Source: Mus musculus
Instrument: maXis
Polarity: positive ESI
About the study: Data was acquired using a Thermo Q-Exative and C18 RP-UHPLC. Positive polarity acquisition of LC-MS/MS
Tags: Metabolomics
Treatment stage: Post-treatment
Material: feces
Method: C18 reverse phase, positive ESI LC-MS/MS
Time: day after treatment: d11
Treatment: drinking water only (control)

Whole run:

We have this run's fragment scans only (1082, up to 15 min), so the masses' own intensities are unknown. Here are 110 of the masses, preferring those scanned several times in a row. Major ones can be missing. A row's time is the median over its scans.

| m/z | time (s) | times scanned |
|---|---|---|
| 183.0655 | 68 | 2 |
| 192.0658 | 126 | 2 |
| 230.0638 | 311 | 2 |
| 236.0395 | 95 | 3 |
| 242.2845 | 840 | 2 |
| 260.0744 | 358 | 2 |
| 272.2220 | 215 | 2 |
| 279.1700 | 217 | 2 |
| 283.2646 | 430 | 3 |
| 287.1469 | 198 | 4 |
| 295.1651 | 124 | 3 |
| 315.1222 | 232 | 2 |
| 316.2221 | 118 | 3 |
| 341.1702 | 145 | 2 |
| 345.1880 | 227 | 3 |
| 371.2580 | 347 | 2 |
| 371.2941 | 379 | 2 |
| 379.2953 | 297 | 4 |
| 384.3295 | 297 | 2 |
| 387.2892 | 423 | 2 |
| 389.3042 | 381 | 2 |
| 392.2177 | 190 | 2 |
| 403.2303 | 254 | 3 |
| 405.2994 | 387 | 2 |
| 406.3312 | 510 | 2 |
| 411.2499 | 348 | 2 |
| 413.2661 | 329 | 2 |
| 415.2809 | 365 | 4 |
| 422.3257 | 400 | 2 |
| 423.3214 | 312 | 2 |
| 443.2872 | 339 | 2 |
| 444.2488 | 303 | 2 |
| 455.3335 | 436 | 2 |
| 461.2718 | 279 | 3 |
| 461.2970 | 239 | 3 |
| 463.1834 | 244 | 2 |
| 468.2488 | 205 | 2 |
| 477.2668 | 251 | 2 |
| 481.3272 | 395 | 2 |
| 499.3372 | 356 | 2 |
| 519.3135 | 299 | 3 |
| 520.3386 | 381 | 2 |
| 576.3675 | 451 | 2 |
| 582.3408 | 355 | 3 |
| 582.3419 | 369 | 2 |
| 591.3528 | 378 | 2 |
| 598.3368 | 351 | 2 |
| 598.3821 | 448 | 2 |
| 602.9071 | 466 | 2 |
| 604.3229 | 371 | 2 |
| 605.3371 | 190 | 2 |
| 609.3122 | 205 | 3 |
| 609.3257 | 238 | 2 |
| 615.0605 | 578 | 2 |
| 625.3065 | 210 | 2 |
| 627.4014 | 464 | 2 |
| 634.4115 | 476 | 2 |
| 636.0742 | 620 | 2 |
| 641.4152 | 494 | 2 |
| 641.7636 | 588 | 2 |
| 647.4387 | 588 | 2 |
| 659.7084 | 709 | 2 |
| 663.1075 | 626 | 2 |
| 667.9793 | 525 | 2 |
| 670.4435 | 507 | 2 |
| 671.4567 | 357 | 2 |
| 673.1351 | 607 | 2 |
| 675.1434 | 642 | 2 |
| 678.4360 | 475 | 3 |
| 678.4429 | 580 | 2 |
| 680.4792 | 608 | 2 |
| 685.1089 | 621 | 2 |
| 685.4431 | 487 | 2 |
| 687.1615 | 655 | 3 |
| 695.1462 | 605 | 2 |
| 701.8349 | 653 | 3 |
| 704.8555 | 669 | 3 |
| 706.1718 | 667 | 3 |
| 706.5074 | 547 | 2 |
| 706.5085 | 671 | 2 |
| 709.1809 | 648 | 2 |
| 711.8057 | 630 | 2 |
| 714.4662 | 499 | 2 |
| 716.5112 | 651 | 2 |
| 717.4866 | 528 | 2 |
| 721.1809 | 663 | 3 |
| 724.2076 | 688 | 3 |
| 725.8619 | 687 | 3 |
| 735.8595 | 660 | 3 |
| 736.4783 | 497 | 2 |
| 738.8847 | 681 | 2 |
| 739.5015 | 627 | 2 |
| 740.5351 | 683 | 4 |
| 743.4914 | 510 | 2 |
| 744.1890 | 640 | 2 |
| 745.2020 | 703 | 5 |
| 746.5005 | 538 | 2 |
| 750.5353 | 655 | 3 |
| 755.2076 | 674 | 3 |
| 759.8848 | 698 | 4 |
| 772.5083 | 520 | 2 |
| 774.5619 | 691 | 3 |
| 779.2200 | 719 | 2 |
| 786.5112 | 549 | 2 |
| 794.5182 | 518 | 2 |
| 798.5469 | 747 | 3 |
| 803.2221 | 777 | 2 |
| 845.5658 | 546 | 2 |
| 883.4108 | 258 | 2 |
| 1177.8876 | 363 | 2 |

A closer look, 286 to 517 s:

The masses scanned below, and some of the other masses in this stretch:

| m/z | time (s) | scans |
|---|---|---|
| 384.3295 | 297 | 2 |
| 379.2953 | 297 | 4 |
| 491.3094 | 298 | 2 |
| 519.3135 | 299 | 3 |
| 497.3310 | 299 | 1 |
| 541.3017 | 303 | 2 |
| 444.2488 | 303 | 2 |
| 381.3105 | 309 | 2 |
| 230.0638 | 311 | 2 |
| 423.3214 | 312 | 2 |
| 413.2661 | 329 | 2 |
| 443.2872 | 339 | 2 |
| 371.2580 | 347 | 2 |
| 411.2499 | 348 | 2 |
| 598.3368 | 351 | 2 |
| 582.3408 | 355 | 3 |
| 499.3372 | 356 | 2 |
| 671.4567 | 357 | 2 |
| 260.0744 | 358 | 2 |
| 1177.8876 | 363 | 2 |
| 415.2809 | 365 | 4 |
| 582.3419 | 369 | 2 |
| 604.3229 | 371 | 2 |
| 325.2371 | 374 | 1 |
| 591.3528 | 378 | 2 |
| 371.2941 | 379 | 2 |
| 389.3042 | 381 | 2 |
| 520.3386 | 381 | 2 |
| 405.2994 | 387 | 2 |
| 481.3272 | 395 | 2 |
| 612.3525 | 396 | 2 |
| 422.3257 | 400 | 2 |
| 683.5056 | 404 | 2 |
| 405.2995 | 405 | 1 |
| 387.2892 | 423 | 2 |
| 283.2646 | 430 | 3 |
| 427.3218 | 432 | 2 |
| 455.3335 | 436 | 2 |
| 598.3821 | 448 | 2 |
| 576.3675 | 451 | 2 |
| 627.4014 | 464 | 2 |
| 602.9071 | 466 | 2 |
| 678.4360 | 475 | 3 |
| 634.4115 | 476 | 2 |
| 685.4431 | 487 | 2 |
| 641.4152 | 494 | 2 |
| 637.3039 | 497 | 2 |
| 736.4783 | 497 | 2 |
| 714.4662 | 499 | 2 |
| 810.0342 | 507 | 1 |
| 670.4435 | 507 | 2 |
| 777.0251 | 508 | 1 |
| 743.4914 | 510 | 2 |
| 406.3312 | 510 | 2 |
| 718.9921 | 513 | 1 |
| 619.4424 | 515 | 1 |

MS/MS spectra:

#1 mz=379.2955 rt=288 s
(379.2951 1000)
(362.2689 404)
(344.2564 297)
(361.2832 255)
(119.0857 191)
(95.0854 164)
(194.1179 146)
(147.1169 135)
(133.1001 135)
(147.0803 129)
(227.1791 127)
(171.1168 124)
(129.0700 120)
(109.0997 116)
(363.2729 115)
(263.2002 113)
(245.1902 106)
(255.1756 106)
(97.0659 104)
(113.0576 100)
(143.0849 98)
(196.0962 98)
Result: Composition C22H39N2O3+; not identified further. (p = 0.98).
Assigned peaks: 379.2951: C22H39N2O3+ precursor | 362.2689: C22H36NO3+ (loss of NH3) | 361.2832: C22H37N2O2+ (loss of H2O) | 344.2564: C22H34NO2+ (loss of H2O + NH3) | 263.2002: C17H27O2+ | 245.1902: C17H25O+ | 196.0962: C10H14NO3+ | 194.1179: C11H16NO2+ | 171.1168: C13H15+ | 147.1169: C11H15+ | 147.0803: C10H11O+ | 143.0849: C11H11+ | 133.1001: C10H13+ | 129.0700: C10H9+ | 119.0857: C9H11+ | 95.0854: C7H11+

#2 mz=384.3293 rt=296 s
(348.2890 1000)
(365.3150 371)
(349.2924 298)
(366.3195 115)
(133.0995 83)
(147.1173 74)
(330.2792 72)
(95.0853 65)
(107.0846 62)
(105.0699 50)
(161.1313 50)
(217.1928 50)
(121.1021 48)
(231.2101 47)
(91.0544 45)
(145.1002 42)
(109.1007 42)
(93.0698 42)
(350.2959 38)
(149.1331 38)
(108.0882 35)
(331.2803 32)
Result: Small ions: 107.0846 C8H11+, 105.0699 C8H9+, 95.0853 C7H11+.

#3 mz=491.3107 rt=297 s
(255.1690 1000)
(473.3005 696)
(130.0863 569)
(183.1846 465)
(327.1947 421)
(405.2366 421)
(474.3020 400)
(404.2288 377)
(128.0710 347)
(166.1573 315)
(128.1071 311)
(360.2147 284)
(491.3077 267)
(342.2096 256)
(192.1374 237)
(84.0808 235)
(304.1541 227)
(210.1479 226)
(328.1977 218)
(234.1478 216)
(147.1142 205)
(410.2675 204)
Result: Best ion formula, uncertain: C27H43N2O6+. (p = 0.69).
Assigned peaks: 491.3077: C27H43N2O6+ precursor | 473.3005: C27H41N2O5+ (loss of H2O) | 410.2675: C26H36NO3+ | 405.2366: C22H33N2O5+ (loss of C5H10O) | 404.2288: C22H32N2O5+• | 360.2147: C21H30NO4+ | 328.1977: C16H28N2O5+• | 327.1947: C21H27O3+ | 304.1541: C17H22NO4+ | 255.1690: C13H23N2O3+ | 234.1478: C14H20NO2+ | 210.1479: C12H20NO2+ | 192.1374: C12H18NO+ | 183.1846: C11H23N2+ | 130.0863: C6H12NO2+ | 128.1071: C7H14NO+ | 128.0710: C6H10NO2+ | 84.0808: C5H10N+

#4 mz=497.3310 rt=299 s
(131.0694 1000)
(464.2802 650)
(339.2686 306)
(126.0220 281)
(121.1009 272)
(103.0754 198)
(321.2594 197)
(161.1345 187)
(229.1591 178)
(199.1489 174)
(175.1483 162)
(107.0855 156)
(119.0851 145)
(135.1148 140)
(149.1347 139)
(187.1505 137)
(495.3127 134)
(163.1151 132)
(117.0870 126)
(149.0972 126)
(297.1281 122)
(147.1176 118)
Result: Best ion formula, uncertain: C24H49O10+. This ion alone may not settle the call.

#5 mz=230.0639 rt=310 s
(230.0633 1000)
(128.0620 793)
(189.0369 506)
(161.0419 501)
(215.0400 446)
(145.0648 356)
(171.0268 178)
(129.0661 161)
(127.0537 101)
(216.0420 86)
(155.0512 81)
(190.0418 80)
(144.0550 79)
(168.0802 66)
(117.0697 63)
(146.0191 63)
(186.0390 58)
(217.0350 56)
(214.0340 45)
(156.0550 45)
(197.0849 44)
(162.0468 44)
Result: Composition C13H12NOS+; not identified further. (p = 0.97).
Assigned peaks: 230.0633: C13H12NOS+ precursor | 215.0400: C12H9NOS+• | 189.0369: C11H9OS+ (loss of C2H3N) | 168.0802: C12H10N+ (loss of CH2OS) | 161.0419: C10H9S+ (loss of C3H3NO) | 145.0648: C10H9O+ (loss of C3H3NS) | 128.0620: C10H8+• | 127.0537: C10H7+ | 117.0697: C9H9+

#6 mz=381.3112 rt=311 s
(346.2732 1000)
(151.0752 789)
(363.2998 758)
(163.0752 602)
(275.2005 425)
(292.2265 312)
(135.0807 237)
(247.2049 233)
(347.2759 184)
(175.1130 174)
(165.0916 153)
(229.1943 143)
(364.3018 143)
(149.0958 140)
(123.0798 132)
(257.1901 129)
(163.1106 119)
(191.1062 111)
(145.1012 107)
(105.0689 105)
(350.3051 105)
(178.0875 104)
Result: Best ion formula, uncertain: C22H41N2O3+. (p = 0.55).
Assigned peaks: 363.2998: C22H39N2O2+ (loss of H2O) | 346.2732: C22H36NO2+ (loss of H2O + NH3) | 292.2265: C18H30NO2+ (loss of C4H11NO) | 247.2049: C17H27O+ | 191.1062: C12H15O2+ | 163.1106: C11H15O+ | 163.0752: C10H11O2+ | 151.0752: C9H11O2+ | 149.0958: C10H13O+ | 145.1012: C11H13+ | 135.0807: C9H11O+ | 123.0798: C8H11O+ | 105.0689: C8H9+

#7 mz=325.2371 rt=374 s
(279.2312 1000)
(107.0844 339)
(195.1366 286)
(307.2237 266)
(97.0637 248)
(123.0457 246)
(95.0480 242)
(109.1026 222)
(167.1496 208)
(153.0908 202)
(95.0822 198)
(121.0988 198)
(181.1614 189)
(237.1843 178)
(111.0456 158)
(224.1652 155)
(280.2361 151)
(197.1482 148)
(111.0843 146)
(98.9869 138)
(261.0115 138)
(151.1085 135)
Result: Composition C19H33O4+; not identified further. Much of the strong signal is not assigned to this ion.

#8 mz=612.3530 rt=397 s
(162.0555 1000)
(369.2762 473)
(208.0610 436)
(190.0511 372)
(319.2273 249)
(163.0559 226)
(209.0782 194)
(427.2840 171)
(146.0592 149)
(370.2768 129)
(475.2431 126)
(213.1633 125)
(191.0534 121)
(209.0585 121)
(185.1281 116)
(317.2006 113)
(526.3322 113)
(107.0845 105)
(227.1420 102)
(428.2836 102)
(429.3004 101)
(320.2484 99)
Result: Small ions: 107.0845 C8H11+.

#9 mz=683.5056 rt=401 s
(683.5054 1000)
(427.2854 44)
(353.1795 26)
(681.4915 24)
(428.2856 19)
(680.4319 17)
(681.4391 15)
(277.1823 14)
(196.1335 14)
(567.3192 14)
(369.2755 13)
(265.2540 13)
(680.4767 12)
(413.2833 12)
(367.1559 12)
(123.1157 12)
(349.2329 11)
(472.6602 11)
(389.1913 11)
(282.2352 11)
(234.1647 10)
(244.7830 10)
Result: No annotation.

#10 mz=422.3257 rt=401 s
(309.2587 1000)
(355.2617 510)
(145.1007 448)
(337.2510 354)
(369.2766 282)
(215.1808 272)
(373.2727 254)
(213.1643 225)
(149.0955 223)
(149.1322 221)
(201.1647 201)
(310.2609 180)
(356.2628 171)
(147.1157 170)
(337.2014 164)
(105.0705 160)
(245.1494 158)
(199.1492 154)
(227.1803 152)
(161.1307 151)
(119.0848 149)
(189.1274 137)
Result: Composition C25H44NO4+; not identified further. (p = 0.97). Likely class: Steroids and steroid derivatives. This scan alone may not settle the call.
Assigned peaks: 373.2727: C24H37O3+ | 369.2766: C25H37O2+ (loss of 2 H2O + NH3) | 355.2617: C24H35O2+ | 337.2510: C24H33O+ | 189.1274: C13H17O+ | 149.1322: C11H17+ | 149.0955: C10H13O+ | 147.1157: C11H15+ | 145.1007: C11H13+ | 119.0848: C9H11+ | 105.0705: C8H9+

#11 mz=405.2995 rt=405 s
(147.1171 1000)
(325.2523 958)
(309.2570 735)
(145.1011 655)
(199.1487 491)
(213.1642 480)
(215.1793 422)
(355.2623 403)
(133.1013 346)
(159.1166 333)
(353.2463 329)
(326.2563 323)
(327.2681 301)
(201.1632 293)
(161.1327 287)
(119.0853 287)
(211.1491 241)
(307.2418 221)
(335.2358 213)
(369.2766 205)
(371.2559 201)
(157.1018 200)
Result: Tentatively methyl (3alpha)-3-hydroxy-12-oxocholan-24-oate, COC(=O)CCC(C)C1CCC2C3CCC4CC(O)CCC4(C)C3CC(=O)C12C (C25H40O4, [M+H]+). (p = 0.60).
Assigned peaks: 371.2559: C24H35O3+ | 369.2766: C25H37O2+ (loss of 2 H2O) | 355.2623: C24H35O2+ | 353.2463: C24H33O2+ | 335.2358: C24H31O+ | 327.2681: C23H35O+ (loss of C2H6O3) | 325.2523: C23H33O+ | 309.2570: C23H33+ | 307.2418: C23H31+ | 215.1793: C16H23+ | 201.1632: C15H21+ | 161.1327: C12H17+ | 159.1166: C12H15+ | 147.1171: C11H15+ | 145.1011: C11H13+ | 133.1013: C10H13+ | 119.0853: C9H11+
Chance of each structure for C25H40O4 [M+H]+: methyl (3alpha)-3-hydroxy-12-oxocholan-24-oate, COC(=O)CCC(C)C1CCC2C3CCC4CC(O)CCC4(C)C3CC(=O)C12C (0.60) | 7b-Hydroxy-3-oxo-5b-cholan-24-oate, COC(=O)CCC(C)C1CCC2C3C(O)CC4CC(=O)CCC4(C)C3CCC12C (0.07) | COC(=O)CCC(C)C1CCC2C3CCC4CCCCC4(C)C3C(O)C(=O)C12C (0.07) | COC1CCC2(C)C(CCC3C2CC(=O)C2(C)C(C(C)CCC(=O)O)CCC32)C1 (0.03) | something else (0.23)

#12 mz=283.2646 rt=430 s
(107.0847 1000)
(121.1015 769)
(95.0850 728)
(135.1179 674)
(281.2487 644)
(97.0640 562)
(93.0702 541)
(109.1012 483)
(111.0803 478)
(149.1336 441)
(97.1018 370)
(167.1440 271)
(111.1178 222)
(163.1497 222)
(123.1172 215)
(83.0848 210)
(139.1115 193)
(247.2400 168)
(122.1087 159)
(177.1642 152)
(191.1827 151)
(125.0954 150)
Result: Likely formula C18H34O2 ([M+H]+, ion C18H35O2+). (p = 0.85).
Assigned peaks: 139.1115: C9H15O+ | 125.0954: C8H13O+ | 123.1172: C9H15+ | 121.1015: C9H13+ | 111.0803: C7H11O+ | 109.1012: C8H13+ | 107.0847: C8H11+ | 97.1018: C7H13+ | 97.0640: C6H9O+ | 95.0850: C7H11+ | 93.0702: C7H9+ | 83.0848: C6H11+

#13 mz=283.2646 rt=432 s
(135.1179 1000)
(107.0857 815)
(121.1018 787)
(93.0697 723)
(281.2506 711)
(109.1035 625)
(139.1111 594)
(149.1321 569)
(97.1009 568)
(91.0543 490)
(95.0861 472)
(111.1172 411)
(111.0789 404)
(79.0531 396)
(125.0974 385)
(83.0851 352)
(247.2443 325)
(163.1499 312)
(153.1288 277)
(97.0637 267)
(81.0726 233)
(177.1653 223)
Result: Small ions: 97.1009 C7H13+, 83.0851 C6H11+.

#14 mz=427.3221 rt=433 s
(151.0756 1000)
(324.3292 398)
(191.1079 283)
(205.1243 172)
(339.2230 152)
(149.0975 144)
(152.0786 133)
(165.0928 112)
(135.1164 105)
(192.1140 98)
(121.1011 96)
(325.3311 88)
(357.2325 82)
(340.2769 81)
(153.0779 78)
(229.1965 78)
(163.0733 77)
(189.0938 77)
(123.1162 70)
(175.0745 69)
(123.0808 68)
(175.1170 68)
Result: Best ion formula, uncertain: C28H43O3+. This scan alone may not settle the call.

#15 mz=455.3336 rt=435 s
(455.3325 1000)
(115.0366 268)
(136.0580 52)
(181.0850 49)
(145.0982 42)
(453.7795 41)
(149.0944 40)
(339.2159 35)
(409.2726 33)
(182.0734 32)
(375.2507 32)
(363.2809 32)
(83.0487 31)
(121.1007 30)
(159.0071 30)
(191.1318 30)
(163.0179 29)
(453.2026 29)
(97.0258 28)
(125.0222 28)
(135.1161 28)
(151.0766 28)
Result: Best ion formula, uncertain: C24H48NaO6+. (p = 0.54).
Assigned peaks: 455.3325: C24H48NaO6+ precursor | 181.0850: C10H13O3+ | 135.1161: C10H15+ | 125.0222: C6H5O3+ | 121.1007: C9H13+ | 115.0366: C3H8NaO3+ | 97.0258: C3H6NaO2+ | 83.0487: C5H7O+

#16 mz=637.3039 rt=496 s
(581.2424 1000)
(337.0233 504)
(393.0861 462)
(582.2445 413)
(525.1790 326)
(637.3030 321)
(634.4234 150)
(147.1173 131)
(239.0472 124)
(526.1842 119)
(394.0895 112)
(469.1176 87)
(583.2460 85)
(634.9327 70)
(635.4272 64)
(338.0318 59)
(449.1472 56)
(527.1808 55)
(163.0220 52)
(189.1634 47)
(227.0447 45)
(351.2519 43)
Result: Best ion formula, uncertain: C33H51O8P2+. (p = 0.58).
Assigned peaks: 637.3030: C33H51O8P2+ precursor | 581.2424: C29H43O8P2+ (loss of C4H8) | 525.1790: C25H35O8P2+ | 469.1176: C21H27O8P2+ | 449.1472: C19H31O8P2+ | 393.0861: C15H23O8P2+ | 351.2519: C21H35O4+ | 337.0233: C11H15O8P2+ | 189.1634: C14H21+ | 147.1173: C11H15+
Chance of each structure for C33H50O8P2 [M+H]+: CC(C)(C)c1ccc(OP2(=O)OCC3(CO2)COP(=O)(Oc2ccc(C(C)(C)C)cc2C(C)(C)C)OC3)c(C(C)(C)C)c1 (0.47) | something else (0.53)

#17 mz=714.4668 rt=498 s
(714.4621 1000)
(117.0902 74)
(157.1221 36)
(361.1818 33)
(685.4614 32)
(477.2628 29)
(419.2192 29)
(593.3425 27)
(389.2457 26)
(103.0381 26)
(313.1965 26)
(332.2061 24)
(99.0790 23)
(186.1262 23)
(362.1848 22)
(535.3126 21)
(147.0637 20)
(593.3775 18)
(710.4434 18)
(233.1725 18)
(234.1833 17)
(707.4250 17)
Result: Small ions: 157.1221 C9H17O2+, 103.0381 C4H7O3+.

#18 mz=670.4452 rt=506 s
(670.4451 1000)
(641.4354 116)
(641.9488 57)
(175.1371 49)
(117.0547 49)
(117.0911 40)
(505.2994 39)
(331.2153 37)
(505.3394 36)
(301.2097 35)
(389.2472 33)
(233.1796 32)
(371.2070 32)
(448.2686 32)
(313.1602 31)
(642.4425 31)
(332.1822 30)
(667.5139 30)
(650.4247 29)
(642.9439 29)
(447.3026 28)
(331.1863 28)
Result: Small ions: 117.0911 C6H13O2+, 117.0547 C5H9O3+.

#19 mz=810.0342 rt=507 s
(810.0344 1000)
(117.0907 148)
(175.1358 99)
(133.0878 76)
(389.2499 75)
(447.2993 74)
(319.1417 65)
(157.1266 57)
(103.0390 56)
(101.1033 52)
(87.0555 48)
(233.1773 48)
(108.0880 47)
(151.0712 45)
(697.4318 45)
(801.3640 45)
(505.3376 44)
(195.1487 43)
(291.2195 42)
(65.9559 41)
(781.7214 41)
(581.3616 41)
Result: Small ions: 117.0907 C6H13O2+, 103.0390 C4H7O3+, 87.0555 C3H7N2O+.

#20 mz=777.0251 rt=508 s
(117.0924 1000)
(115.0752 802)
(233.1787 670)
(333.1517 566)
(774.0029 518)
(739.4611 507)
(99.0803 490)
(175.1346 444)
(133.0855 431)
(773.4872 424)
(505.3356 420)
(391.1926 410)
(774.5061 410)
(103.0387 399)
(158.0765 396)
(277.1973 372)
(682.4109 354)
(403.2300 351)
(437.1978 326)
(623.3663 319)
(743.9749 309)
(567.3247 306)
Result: Small ions: 133.0855 C6H13O3+, 115.0752 C6H11O2+, 103.0387 C4H7O3+, 99.0803 C6H11O+.

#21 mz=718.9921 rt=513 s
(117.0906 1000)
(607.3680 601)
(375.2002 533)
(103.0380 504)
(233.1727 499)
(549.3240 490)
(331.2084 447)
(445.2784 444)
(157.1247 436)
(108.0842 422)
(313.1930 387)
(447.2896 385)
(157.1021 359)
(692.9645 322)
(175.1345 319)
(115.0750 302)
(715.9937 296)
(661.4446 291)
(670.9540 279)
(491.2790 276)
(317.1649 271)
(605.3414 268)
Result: Small ions: 117.0906 C6H13O2+, 115.0750 C6H11O2+, 103.0380 C4H7O3+.

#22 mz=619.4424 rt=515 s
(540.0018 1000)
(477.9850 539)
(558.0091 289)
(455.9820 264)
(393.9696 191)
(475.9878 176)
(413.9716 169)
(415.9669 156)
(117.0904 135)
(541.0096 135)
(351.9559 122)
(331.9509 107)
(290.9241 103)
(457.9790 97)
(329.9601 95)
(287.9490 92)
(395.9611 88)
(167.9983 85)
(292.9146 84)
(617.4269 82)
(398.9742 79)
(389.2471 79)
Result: Small ions: 117.0904 C6H13O2+.

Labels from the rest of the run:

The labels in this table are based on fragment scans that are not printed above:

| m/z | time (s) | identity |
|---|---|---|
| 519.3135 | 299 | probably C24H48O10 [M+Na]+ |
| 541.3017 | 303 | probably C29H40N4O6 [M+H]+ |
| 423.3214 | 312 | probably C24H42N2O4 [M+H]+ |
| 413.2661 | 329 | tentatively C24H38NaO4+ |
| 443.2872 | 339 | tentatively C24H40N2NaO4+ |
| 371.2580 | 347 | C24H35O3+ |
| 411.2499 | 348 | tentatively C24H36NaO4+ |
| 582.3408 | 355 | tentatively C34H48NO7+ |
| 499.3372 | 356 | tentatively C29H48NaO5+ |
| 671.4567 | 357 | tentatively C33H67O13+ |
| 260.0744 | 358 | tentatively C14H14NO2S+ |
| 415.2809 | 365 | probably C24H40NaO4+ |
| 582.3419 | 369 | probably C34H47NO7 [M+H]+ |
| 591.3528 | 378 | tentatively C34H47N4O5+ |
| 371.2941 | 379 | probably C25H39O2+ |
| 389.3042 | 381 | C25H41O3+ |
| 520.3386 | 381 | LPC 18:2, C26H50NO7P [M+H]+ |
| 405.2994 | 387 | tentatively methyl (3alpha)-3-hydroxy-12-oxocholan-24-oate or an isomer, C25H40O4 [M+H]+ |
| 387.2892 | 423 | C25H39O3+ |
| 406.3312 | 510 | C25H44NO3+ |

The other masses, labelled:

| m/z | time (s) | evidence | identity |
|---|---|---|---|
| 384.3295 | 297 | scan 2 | unassigned |
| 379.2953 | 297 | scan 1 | C22H39N2O3+ |
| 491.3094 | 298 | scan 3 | tentatively C27H43N2O6+ |
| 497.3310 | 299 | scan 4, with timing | probably [M+H]+ of the molecule that gives 519.3135 (C24H48O10) |
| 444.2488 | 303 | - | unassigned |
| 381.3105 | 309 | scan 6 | tentatively C22H41N2O3+ |
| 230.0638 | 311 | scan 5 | C13H12NOS+ |
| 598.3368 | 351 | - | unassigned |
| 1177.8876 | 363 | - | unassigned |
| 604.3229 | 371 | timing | probably [M+Na]+ of the molecule that gives 582.3419 (C34H47NO7) |
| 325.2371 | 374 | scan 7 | probably C19H33O4+ (the spectrum may be mixed) |
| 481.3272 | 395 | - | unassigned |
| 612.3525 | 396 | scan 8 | unassigned |
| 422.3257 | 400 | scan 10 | probably C25H44NO4+ |
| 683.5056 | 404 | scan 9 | unassigned |
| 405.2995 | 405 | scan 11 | tentatively methyl (3alpha)-3-hydroxy-12-oxocholan-24-oate, C25H40O4 [M+H]+ |
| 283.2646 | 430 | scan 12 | probably C18H34O2 [M+H]+ |
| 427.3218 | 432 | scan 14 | tentatively C28H43O3+ |
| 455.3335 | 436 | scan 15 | tentatively C24H48NaO6+ |
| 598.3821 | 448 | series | likely an ethoxylated polymer, in a series with steps of C2H4O |
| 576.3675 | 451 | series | likely an ethoxylated polymer, in a series with steps of C2H4O |
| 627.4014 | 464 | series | likely an ethoxylated polymer, in a series with steps of C2H4O |
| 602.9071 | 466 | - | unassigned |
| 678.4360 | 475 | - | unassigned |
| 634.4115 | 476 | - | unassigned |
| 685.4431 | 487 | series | likely an ethoxylated polymer, in a series with steps of C2H4O |
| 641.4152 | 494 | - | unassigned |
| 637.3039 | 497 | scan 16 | tentatively C33H51O8P2+ |
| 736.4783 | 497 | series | likely an ethoxylated polymer, in a series with steps of C2H4O |
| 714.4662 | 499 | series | likely an ethoxylated polymer, in a series with steps of C2H4O |
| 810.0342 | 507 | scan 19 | unassigned |
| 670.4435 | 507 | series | likely an ethoxylated polymer, in a series with steps of C2H4O |
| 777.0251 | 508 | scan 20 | unassigned |
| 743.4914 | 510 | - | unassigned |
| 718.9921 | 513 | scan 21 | unassigned |
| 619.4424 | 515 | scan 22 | unassigned |

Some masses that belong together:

- At 299 s, 2 masses probably come from one molecule, C24H48O10: 519.3135 [M+Na]+ and 497.3310 [M+H]+.
- At 369 s, 2 masses probably come from one molecule, C34H47NO7: 582.3419 [M+H]+ and 604.3229 [M+Na]+.